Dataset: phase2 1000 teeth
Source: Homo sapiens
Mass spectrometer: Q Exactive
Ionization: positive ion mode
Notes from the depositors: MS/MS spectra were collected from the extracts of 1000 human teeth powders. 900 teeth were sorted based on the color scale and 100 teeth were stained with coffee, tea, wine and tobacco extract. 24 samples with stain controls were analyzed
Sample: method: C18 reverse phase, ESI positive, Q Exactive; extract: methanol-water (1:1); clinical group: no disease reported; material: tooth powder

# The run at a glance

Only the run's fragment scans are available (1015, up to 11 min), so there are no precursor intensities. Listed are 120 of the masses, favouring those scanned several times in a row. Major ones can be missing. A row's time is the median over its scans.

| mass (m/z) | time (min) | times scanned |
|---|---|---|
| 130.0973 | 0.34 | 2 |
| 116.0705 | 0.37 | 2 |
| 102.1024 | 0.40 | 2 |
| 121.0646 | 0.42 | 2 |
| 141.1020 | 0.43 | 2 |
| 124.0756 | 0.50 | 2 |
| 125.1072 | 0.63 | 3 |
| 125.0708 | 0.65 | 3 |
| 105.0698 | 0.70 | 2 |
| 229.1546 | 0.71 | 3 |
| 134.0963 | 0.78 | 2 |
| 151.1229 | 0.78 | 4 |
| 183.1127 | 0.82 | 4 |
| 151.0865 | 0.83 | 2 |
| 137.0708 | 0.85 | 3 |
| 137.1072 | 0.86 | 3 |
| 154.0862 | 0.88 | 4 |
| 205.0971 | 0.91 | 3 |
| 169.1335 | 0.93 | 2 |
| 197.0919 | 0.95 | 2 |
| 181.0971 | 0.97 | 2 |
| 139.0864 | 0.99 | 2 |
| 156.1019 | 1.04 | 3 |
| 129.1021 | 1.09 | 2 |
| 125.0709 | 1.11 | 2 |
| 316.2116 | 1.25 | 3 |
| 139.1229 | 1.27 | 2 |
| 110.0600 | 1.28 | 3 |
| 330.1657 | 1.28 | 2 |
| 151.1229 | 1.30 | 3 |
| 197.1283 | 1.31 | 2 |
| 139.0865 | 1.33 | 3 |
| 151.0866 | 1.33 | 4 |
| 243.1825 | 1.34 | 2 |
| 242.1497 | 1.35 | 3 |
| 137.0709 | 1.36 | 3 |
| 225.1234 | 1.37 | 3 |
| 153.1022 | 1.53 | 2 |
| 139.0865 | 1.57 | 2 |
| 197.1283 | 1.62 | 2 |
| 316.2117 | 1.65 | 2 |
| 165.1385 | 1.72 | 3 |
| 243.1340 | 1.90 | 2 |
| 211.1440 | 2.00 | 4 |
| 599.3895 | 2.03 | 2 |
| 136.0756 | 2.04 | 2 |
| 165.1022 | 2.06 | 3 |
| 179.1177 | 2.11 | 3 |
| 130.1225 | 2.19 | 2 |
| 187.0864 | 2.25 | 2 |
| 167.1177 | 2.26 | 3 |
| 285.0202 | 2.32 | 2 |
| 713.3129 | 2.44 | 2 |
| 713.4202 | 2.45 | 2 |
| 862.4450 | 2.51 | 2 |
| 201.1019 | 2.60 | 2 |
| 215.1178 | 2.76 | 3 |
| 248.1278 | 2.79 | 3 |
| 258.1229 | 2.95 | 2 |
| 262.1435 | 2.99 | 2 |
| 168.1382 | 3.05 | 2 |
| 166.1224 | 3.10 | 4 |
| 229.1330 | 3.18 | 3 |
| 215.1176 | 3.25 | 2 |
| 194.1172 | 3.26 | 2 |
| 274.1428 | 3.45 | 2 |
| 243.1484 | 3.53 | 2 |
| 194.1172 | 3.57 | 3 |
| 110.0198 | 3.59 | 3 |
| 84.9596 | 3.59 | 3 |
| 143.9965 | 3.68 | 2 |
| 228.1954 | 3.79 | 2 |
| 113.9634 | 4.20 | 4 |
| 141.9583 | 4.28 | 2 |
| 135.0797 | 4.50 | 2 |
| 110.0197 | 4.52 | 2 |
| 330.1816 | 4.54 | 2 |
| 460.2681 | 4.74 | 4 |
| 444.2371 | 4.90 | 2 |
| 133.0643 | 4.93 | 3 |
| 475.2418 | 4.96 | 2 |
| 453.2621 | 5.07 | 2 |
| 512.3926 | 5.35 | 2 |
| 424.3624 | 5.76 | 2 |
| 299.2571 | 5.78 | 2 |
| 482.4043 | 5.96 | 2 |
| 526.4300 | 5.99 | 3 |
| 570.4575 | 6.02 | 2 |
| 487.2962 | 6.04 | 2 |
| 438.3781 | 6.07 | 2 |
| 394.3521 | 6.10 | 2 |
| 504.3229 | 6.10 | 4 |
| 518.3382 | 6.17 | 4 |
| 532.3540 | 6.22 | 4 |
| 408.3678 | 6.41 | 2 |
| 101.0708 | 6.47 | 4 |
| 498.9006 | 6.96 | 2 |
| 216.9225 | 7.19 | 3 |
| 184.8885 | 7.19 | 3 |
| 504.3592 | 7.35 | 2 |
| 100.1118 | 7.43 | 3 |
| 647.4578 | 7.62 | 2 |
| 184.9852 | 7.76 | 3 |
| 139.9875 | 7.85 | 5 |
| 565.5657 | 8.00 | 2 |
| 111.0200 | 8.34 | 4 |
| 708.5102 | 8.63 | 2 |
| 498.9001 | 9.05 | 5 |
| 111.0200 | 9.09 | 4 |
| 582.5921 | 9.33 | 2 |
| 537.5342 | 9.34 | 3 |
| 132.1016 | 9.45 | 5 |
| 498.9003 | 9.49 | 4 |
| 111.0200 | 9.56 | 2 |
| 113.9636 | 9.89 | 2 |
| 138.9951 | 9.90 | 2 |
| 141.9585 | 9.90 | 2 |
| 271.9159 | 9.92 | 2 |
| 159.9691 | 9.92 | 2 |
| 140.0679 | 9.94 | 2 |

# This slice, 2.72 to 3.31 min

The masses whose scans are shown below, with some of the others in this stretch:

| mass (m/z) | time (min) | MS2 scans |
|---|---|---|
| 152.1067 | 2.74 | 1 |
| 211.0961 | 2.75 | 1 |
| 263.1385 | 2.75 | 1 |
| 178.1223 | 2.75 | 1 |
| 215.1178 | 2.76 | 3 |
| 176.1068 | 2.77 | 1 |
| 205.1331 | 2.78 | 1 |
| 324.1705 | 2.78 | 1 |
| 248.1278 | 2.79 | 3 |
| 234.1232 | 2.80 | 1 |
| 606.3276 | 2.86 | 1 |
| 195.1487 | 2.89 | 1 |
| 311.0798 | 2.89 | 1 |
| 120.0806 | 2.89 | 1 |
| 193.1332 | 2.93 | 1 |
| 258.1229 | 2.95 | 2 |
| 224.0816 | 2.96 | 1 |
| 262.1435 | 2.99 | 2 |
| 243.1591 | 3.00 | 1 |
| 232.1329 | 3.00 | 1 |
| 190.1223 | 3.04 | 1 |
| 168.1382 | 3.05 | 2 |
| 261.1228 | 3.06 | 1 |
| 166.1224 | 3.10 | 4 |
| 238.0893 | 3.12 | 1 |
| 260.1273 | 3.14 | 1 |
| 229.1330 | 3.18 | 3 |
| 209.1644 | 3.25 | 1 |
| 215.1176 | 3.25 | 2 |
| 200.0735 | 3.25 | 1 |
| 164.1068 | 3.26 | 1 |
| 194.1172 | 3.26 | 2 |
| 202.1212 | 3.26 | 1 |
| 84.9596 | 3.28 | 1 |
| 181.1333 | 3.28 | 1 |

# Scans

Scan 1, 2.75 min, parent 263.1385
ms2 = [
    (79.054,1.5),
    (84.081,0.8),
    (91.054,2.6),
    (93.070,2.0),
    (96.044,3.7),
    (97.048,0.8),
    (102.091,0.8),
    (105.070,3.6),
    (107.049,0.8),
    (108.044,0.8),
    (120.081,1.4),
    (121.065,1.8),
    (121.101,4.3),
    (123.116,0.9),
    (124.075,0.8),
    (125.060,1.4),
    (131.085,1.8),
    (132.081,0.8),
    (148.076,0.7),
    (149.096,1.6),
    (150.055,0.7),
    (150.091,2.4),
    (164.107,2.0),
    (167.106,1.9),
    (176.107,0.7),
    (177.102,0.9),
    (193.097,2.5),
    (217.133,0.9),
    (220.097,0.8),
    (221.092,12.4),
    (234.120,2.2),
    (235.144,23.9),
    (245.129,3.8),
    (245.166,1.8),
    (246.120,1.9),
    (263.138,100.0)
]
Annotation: The ion is C14H19N2O3+.
Peak formulas, by exact mass:
- 79.054 = C6H7+
- 91.054 = C7H7+
- 93.070 = C7H9+
- 96.044 = C5H6NO+
- 105.070 = C8H9+
- 120.081 = C8H10N+
- 121.065 = C8H9O+
- 121.101 = C9H13+
- 125.060 = C7H9O2+
- 131.085 = C10H11+
- 149.096 = C10H13O+
- 150.091 = C9H12NO+
- 164.107 = C10H14NO+ (C4H5NO2 lost)
- 167.106 = C10H15O2+ (C4H4N2O lost)
- 193.097 = C10H13N2O2+ (C4H6O lost)
- 221.092 = C11H13N2O3+ (C3H6 lost)
- 235.144 = C13H19N2O2+ (CO lost)
- 245.129 = C14H17N2O2+ (H2O lost)
- 263.138 = precursor

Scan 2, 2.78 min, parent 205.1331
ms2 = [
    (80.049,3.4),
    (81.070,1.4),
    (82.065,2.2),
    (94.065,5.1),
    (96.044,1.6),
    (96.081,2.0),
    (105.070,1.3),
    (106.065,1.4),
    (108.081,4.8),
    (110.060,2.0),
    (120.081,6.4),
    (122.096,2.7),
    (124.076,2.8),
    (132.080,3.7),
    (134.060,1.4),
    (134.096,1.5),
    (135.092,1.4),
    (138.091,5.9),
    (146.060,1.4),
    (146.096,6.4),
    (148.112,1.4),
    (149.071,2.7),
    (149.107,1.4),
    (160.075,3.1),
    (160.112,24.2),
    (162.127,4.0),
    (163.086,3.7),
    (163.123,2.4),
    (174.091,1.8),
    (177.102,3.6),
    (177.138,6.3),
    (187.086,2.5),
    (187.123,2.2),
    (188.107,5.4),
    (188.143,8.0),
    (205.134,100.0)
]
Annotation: The ion is C12H17N2O+.
Peak formulas, by exact mass:
- 80.049 = C5H6N+
- 81.070 = C6H9+
- 82.065 = C5H8N+
- 94.065 = C6H8N+
- 96.044 = C5H6NO+
- 96.081 = C6H10N+
- 105.070 = C8H9+
- 106.065 = C7H8N+ (C5H9NO lost)
- 108.081 = C7H10N+ (C5H7NO lost)
- 110.060 = C6H8NO+ (C6H9N lost)
- 120.081 = C8H10N+ (C4H7NO lost)
- 122.096 = C8H12N+ (C4H5NO lost)
- 124.076 = C7H10NO+ (C5H7N lost)
- 132.080 = C9H10N+ (C3H7NO lost)
- 134.060 = C8H8NO+ (C4H9N lost)
- 134.096 = C9H12N+ (C3H5NO lost)
- 135.092 = C8H11N2+ (C4H6O lost)
- 138.091 = C8H12NO+ (C4H5N lost)
- 146.060 = C9H8NO+ (C3H9N lost)
- 146.096 = C10H12N+ (C2H5NO lost)
- 148.112 = C10H14N+ (C2H3NO lost)
- 149.071 = C8H9N2O+ (C4H8 lost)
- 149.107 = C9H13N2+ (C3H4O lost)
- 160.075 = C10H10NO+ (C2H7N lost)
- 160.112 = C11H14N+ (CH3NO lost)
- 162.127 = C11H16N+ (HNCO lost)
- 163.086 = C9H11N2O+ (C3H6 lost)
- 163.123 = C10H15N2+ (C2H2O lost)
- 174.091 = C11H12NO+ (CH5N lost)
- 177.102 = C10H13N2O+ (C2H4 lost)
- 177.138 = C11H17N2+ (CO lost)
- 187.123 = C12H15N2+ (H2O lost)
- 188.107 = C12H14NO+ (NH3 lost)
- 205.134 = precursor

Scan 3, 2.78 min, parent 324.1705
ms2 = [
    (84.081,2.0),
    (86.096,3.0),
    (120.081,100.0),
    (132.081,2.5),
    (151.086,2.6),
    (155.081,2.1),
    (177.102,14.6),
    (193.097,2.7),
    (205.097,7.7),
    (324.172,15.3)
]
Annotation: Likely NC(Cc1ccccc1)C(=O)NCC(=O)N1CCc2ccccc21 or a close isomer (C19H21N3O2, [M+H]+).
Peak formulas, by exact mass:
- 120.081 = C8H10N+
- 177.102 = C10H13N2O+
- 205.097 = C11H13N2O2+
- 324.172 = precursor

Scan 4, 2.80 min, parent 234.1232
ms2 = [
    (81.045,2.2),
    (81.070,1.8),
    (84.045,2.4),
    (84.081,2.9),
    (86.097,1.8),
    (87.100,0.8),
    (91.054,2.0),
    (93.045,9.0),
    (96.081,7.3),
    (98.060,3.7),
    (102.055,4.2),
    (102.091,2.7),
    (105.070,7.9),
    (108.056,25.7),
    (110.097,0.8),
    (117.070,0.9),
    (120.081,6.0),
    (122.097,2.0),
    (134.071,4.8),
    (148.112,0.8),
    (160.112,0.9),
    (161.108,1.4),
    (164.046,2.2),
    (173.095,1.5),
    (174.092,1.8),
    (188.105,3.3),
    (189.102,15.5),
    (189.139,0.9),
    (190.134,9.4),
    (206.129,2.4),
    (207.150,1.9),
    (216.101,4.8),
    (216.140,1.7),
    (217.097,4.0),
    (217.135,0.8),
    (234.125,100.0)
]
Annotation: The ion is C12H16N3O2+.
Peak formulas, by exact mass:
- 81.045 = C4H5N2+
- 81.070 = C6H9+
- 84.045 = C4H6NO+
- 84.081 = C5H10N+
- 86.097 = C5H12N+
- 91.054 = C7H7+
- 93.045 = C5H5N2+
- 96.081 = C6H10N+
- 98.060 = C5H8NO+
- 102.055 = C4H8NO2+
- 102.091 = C5H12NO+
- 105.070 = C8H9+
- 108.056 = C5H6N3+
- 120.081 = C8H10N+
- 122.097 = C8H12N+
- 134.071 = C7H8N3+
- 161.108 = C10H13N2+ (C2H3NO2 lost)
- 164.046 = C7H6N3O2+ (C5H10 lost)
- 174.092 = C11H12NO+ (CH4N2O lost)
- 189.102 = C11H13N2O+ (CH3NO lost)
- 190.134 = C11H16N3+ (CO2 lost)
- 206.129 = C11H16N3O+ (CO lost)
- 217.097 = C12H13N2O2+ (NH3 lost)
- 234.125 = precursor

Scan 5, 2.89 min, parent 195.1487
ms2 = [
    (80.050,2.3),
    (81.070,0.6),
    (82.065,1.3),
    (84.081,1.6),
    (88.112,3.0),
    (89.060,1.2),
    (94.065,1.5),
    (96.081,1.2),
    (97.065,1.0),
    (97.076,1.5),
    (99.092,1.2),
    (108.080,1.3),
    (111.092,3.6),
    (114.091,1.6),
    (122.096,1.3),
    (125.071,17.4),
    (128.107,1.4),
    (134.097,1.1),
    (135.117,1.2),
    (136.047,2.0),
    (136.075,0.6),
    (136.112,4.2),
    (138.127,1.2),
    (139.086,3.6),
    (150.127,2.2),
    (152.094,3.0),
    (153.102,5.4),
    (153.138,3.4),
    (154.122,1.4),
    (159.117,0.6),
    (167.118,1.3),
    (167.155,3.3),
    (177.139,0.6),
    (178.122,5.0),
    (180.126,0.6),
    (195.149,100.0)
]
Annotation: The ion is C11H19N2O+.
Peak formulas, by exact mass:
- 80.050 = C5H6N+
- 82.065 = C5H8N+
- 84.081 = C5H10N+
- 88.112 = C5H14N+
- 94.065 = C6H8N+
- 96.081 = C6H10N+ (C5H9NO lost)
- 97.065 = C6H9O+ (C5H10N2 lost)
- 97.076 = C5H9N2+ (C6H10O lost)
- 99.092 = C5H11N2+ (C6H8O lost)
- 108.080 = C7H10N+ (C4H9NO lost)
- 111.092 = C6H11N2+ (C5H8O lost)
- 114.091 = C6H12NO+ (C5H7N lost)
- 122.096 = C8H12N+ (C3H7NO lost)
- 125.071 = C6H9N2O+ (C5H10 lost)
- 128.107 = C7H14NO+ (C4H5N lost)
- 134.097 = C9H12N+ (C2H7NO lost)
- 135.117 = C10H15+ (CH4N2O lost)
- 136.112 = C9H14N+ (C2H5NO lost)
- 138.127 = C9H16N+ (C2H3NO lost)
- 139.086 = C7H11N2O+ (C4H8 lost)
- 150.127 = C10H16N+ (CH3NO lost)
- 152.094 = C8H12N2O+•
- 153.102 = C8H13N2O+ (C3H6 lost)
- 153.138 = C9H17N2+ (C2H2O lost)
- 154.122 = C9H16NO+ (C2H3N lost)
- 167.118 = C9H15N2O+ (C2H4 lost)
- 167.155 = C10H19N2+ (CO lost)
- 178.122 = C11H16NO+ (NH3 lost)
- 195.149 = precursor

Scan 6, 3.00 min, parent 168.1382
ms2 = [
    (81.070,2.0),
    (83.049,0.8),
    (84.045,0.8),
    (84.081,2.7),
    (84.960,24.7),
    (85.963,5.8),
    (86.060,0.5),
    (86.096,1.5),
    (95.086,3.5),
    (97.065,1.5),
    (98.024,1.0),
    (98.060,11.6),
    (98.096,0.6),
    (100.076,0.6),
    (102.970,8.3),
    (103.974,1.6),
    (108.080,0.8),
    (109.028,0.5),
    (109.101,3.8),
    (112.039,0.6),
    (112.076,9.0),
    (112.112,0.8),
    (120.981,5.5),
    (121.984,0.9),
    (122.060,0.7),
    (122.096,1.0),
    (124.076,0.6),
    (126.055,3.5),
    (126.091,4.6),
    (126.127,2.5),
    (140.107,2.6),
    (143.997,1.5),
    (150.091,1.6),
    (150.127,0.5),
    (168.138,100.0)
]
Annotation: The ion is C10H18NO+. This scan alone may not settle the call.

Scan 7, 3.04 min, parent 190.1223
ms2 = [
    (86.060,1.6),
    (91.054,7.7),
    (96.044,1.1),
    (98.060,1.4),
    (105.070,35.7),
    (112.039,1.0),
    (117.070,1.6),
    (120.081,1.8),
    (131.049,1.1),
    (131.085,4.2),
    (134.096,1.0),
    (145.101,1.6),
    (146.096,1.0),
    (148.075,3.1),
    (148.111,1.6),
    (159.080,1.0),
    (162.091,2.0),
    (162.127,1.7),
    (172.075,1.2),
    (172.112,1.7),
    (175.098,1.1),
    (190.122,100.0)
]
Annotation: The ion is C12H16NO+.
Peak formulas, by exact mass:
- 86.060 = C4H8NO+
- 91.054 = C7H7+ (C5H9NO lost)
- 105.070 = C8H9+ (C4H7NO lost)
- 117.070 = C9H9+ (C3H7NO lost)
- 120.081 = C8H10N+ (C4H6O lost)
- 131.085 = C10H11+ (C2H5NO lost)
- 145.101 = C11H13+ (CH3NO lost)
- 148.075 = C9H10NO+ (C3H6 lost)
- 148.111 = C10H14N+ (C2H2O lost)
- 162.091 = C10H12NO+ (C2H4 lost)
- 162.127 = C11H16N+ (CO lost)
- 172.112 = C12H14N+ (H2O lost)
- 190.122 = precursor

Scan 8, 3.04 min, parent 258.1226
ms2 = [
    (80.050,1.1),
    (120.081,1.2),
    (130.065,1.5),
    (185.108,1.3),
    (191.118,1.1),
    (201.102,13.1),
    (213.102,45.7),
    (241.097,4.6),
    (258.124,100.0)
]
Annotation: The ion is C14H16N3O2+.
Peak formulas, by exact mass:
- 201.102 = C12H13N2O+ (C2H3NO lost)
- 213.102 = C13H13N2O+ (CH3NO lost)
- 241.097 = C14H13N2O2+ (NH3 lost)
- 258.124 = precursor

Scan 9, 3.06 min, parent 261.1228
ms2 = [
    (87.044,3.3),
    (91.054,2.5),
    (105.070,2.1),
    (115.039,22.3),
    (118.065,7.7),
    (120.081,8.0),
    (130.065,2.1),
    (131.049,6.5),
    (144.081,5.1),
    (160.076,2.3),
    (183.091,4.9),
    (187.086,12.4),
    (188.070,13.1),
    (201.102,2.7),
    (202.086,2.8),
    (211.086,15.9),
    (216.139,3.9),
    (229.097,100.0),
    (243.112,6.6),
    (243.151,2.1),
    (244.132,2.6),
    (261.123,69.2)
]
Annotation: The ion is C14H17N2O3+.
Peak formulas, by exact mass:
- 115.039 = C5H7O3+
- 118.065 = C8H8N+
- 120.081 = C8H10N+
- 131.049 = C9H7O+
- 144.081 = C10H10N+
- 183.091 = C12H11N2+ (C2H6O3 lost)
- 187.086 = C11H11N2O+ (C3H6O2 lost)
- 188.070 = C11H10NO2+ (C3H7NO lost)
- 211.086 = C13H11N2O+
- 229.097 = C13H13N2O2+ (CH4O lost)
- 243.112 = C14H15N2O2+ (H2O lost)
- 261.123 = precursor

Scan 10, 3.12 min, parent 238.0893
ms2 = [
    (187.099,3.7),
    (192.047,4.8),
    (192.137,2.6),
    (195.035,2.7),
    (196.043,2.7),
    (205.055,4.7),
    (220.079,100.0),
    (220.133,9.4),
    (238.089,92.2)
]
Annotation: Tentative composition C12H16NO2S+.
Peak formulas, by exact mass:
- 192.047 = C10H10NOS+ (C2H6O lost)
- 220.079 = C12H14NOS+ (H2O lost)
- 238.089 = precursor

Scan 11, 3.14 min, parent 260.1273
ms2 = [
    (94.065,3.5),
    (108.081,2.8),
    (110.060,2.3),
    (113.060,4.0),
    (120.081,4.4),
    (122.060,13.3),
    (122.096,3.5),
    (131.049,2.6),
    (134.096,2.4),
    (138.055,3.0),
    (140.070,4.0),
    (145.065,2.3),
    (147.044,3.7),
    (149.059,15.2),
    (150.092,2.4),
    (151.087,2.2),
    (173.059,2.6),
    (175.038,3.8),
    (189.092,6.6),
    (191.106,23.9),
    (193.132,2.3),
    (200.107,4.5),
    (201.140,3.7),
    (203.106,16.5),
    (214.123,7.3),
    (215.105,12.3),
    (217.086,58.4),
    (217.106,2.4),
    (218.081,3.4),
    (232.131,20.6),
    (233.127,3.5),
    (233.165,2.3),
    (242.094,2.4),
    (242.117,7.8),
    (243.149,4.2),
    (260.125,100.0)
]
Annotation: Mass differences fit H2O to 242.117, CH2O2 to 214.123. Fragments with one fitting formula: 122.096 C8H12N+, 122.060 C7H8NO+, 120.081 C8H10N+, 94.065 C6H8N+.

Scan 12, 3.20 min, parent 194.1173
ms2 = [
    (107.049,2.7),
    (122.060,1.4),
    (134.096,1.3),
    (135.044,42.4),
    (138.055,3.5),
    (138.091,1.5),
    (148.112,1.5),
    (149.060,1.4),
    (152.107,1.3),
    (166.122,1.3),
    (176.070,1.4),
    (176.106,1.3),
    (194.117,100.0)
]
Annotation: The ion is C11H16NO2+.
Peak formulas, by exact mass:
- 107.049 = C7H7O+ (C4H9NO lost)
- 135.044 = C8H7O2+ (C3H9N lost)
- 138.055 = C7H8NO2+ (C4H8 lost)
- 194.117 = precursor

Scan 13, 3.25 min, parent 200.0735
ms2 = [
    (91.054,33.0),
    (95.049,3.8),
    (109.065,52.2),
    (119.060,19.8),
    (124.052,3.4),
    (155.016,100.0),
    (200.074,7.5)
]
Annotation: The ion is C9H14NO2S+. Class: Benzene and substituted derivatives.
Peak formulas, by exact mass:
- 91.054 = C7H7+
- 109.065 = C7H9O+ (C2H5NOS lost)
- 155.016 = C7H7O2S+ (C2H7N lost)
- 200.074 = precursor

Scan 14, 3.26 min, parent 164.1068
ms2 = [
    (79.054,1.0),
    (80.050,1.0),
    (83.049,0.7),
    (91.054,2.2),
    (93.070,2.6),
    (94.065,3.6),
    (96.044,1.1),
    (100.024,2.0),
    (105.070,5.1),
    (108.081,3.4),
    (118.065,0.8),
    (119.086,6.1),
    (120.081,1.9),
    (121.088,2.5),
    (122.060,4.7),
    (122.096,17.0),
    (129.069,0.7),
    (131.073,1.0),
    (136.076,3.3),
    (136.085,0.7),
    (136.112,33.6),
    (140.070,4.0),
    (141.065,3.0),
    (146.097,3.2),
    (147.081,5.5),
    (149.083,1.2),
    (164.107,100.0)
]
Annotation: C10H14NO+; most likely C10H13NO as [M+H]+. No structure assigned.
Peak formulas, by exact mass:
- 91.054 = C7H7+ (C3H7NO lost)
- 93.070 = C7H9+ (C3H5NO lost)
- 94.065 = C6H8N+ (C4H6O lost)
- 105.070 = C8H9+ (C2H5NO lost)
- 108.081 = C7H10N+ (C3H4O lost)
- 119.086 = C9H11+ (CH3NO lost)
- 120.081 = C8H10N+ (C2H4O lost)
- 122.060 = C7H8NO+ (C3H6 lost)
- 122.096 = C8H12N+ (C2H2O lost)
- 136.076 = C8H10NO+ (C2H4 lost)
- 136.112 = C9H14N+ (CO lost)
- 146.097 = C10H12N+ (H2O lost)
- 147.081 = C10H11O+ (NH3 lost)
- 164.107 = precursor

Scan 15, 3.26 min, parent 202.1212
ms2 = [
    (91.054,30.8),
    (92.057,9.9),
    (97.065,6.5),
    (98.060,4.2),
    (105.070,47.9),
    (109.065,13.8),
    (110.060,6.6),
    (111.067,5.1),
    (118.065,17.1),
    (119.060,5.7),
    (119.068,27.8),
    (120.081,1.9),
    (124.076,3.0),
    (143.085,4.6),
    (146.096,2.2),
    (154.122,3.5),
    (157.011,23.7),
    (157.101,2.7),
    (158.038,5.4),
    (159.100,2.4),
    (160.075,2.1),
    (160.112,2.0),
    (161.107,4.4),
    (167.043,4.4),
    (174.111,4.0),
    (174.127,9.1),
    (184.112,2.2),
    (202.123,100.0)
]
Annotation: The ion is C13H16NO+.
Peak formulas, by exact mass:
- 91.054 = C7H7+
- 97.065 = C6H9O+
- 98.060 = C5H8NO+
- 105.070 = C8H9+ (C5H7NO lost)
- 109.065 = C7H9O+ (C6H7N lost)
- 110.060 = C6H8NO+ (C7H8 lost)
- 118.065 = C8H8N+ (C5H8O lost)
- 120.081 = C8H10N+ (C5H6O lost)
- 124.076 = C7H10NO+ (C6H6 lost)
- 143.085 = C11H11+ (C2H5NO lost)
- 146.096 = C10H12N+ (C3H4O lost)
- 157.101 = C12H13+ (CH3NO lost)
- 160.075 = C10H10NO+ (C3H6 lost)
- 160.112 = C11H14N+ (C2H2O lost)
- 174.127 = C12H16N+ (CO lost)
- 184.112 = C13H14N+ (H2O lost)
- 202.123 = precursor

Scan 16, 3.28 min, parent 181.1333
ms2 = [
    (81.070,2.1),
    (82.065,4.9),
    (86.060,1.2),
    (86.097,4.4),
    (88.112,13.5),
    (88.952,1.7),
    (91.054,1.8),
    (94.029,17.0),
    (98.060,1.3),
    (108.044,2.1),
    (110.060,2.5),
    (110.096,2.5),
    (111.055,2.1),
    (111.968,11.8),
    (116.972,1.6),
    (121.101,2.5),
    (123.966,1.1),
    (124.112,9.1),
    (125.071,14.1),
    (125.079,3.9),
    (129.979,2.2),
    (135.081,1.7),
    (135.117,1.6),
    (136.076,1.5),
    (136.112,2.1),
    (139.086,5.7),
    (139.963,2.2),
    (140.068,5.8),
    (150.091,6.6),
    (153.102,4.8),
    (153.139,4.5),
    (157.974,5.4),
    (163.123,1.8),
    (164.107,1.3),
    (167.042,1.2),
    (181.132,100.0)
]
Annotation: Appears at about the same time as scan 14, and together they fit one molecule, C10H13NO, as [M+H]+ there and [M+NH4]+ here. The ion is then C10H17N2O+.
Chance of each structure for C10H16N2O [M+H]+:
- N-(3-methylbutyl)-1H-pyrrole-2-carboxamide, CC(C)CCNC(=O)c1ccc[nH]1, p=0.11
- none of these, p=0.89
Peak formulas, by exact mass:
- 81.070 = C6H9+
- 82.065 = C5H8N+ (C5H9NO lost)
- 86.060 = C4H8NO+ (C6H9N lost)
- 86.097 = C5H12N+ (C5H5NO lost)
- 88.112 = C5H14N+ (C5H3NO lost)
- 91.054 = C7H7+ (C3H10N2O lost)
- 94.029 = C5H4NO+ (C5H13N lost)
- 98.060 = C5H8NO+ (C5H9N lost)
- 108.044 = C6H6NO+ (C4H11N lost)
- 110.060 = C6H8NO+ (C4H9N lost)
- 110.096 = C7H12N+ (C3H5NO lost)
- 111.055 = C5H7N2O+ (C5H10 lost)
- 121.101 = C9H13+ (CH4N2O lost)
- 124.112 = C8H14N+ (C2H3NO lost)
- 125.071 = C6H9N2O+ (C4H8 lost)
- 135.081 = C9H11O+ (CH6N2 lost)
- 136.076 = C8H10NO+ (C2H7N lost)
- 136.112 = C9H14N+ (CH3NO lost)
- 139.086 = C7H11N2O+ (C3H6 lost)
- 150.091 = C9H12NO+ (CH5N lost)
- 153.102 = C8H13N2O+ (C2H4 lost)
- 153.139 = C9H17N2+ (CO lost)
- 163.123 = C10H15N2+ (H2O lost)
- 164.107 = C10H14NO+ (NH3 lost)
- 181.132 = precursor

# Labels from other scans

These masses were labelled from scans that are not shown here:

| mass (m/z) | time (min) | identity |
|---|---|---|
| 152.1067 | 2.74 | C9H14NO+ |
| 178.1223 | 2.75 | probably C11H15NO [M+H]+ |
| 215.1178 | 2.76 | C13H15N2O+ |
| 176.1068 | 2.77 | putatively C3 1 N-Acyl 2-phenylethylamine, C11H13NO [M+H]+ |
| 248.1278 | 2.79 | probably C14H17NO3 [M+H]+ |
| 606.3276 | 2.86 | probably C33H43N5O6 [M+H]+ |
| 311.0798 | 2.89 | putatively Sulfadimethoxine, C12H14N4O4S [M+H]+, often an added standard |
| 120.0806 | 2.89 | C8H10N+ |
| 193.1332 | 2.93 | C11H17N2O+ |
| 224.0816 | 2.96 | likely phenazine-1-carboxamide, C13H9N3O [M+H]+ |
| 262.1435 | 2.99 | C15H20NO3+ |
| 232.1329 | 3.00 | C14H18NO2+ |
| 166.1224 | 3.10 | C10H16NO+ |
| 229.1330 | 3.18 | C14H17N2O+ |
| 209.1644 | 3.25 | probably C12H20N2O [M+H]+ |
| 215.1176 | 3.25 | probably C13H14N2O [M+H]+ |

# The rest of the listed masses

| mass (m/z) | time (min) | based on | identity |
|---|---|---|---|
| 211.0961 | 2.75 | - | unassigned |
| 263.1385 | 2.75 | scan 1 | C14H19N2O3+ |
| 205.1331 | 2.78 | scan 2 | C12H17N2O+ |
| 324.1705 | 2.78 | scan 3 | likely NC(Cc1ccccc1)C(=O)NCC(=O)N1CCc2ccccc21 or an isomer, C19H21N3O2 [M+H]+ |
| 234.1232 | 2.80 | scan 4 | C12H16N3O2+ |
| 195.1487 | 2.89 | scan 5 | C11H19N2O+ |
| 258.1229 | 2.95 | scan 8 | C14H16N3O2+ |
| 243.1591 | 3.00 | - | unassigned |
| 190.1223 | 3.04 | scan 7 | C12H16NO+ |
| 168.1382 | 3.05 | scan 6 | probably C10H18NO+ |
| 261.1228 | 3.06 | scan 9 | C14H17N2O3+ |
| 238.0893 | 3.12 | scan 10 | tentatively C12H16NO2S+ |
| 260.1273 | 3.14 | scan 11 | unassigned |
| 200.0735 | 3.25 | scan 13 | C9H14NO2S+ |
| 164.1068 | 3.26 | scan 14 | probably C10H13NO [M+H]+ |
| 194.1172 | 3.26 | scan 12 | C11H16NO2+ |
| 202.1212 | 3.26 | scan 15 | C13H16NO+ |
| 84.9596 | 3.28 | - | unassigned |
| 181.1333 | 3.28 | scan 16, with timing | probably [M+NH4]+ of the molecule that gives 164.1068 (C10H13NO) |

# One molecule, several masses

- At 3.26 min, 2 masses probably come from one molecule, C10H13NO: 164.1068 [M+H]+ and 181.1333 [M+NH4]+.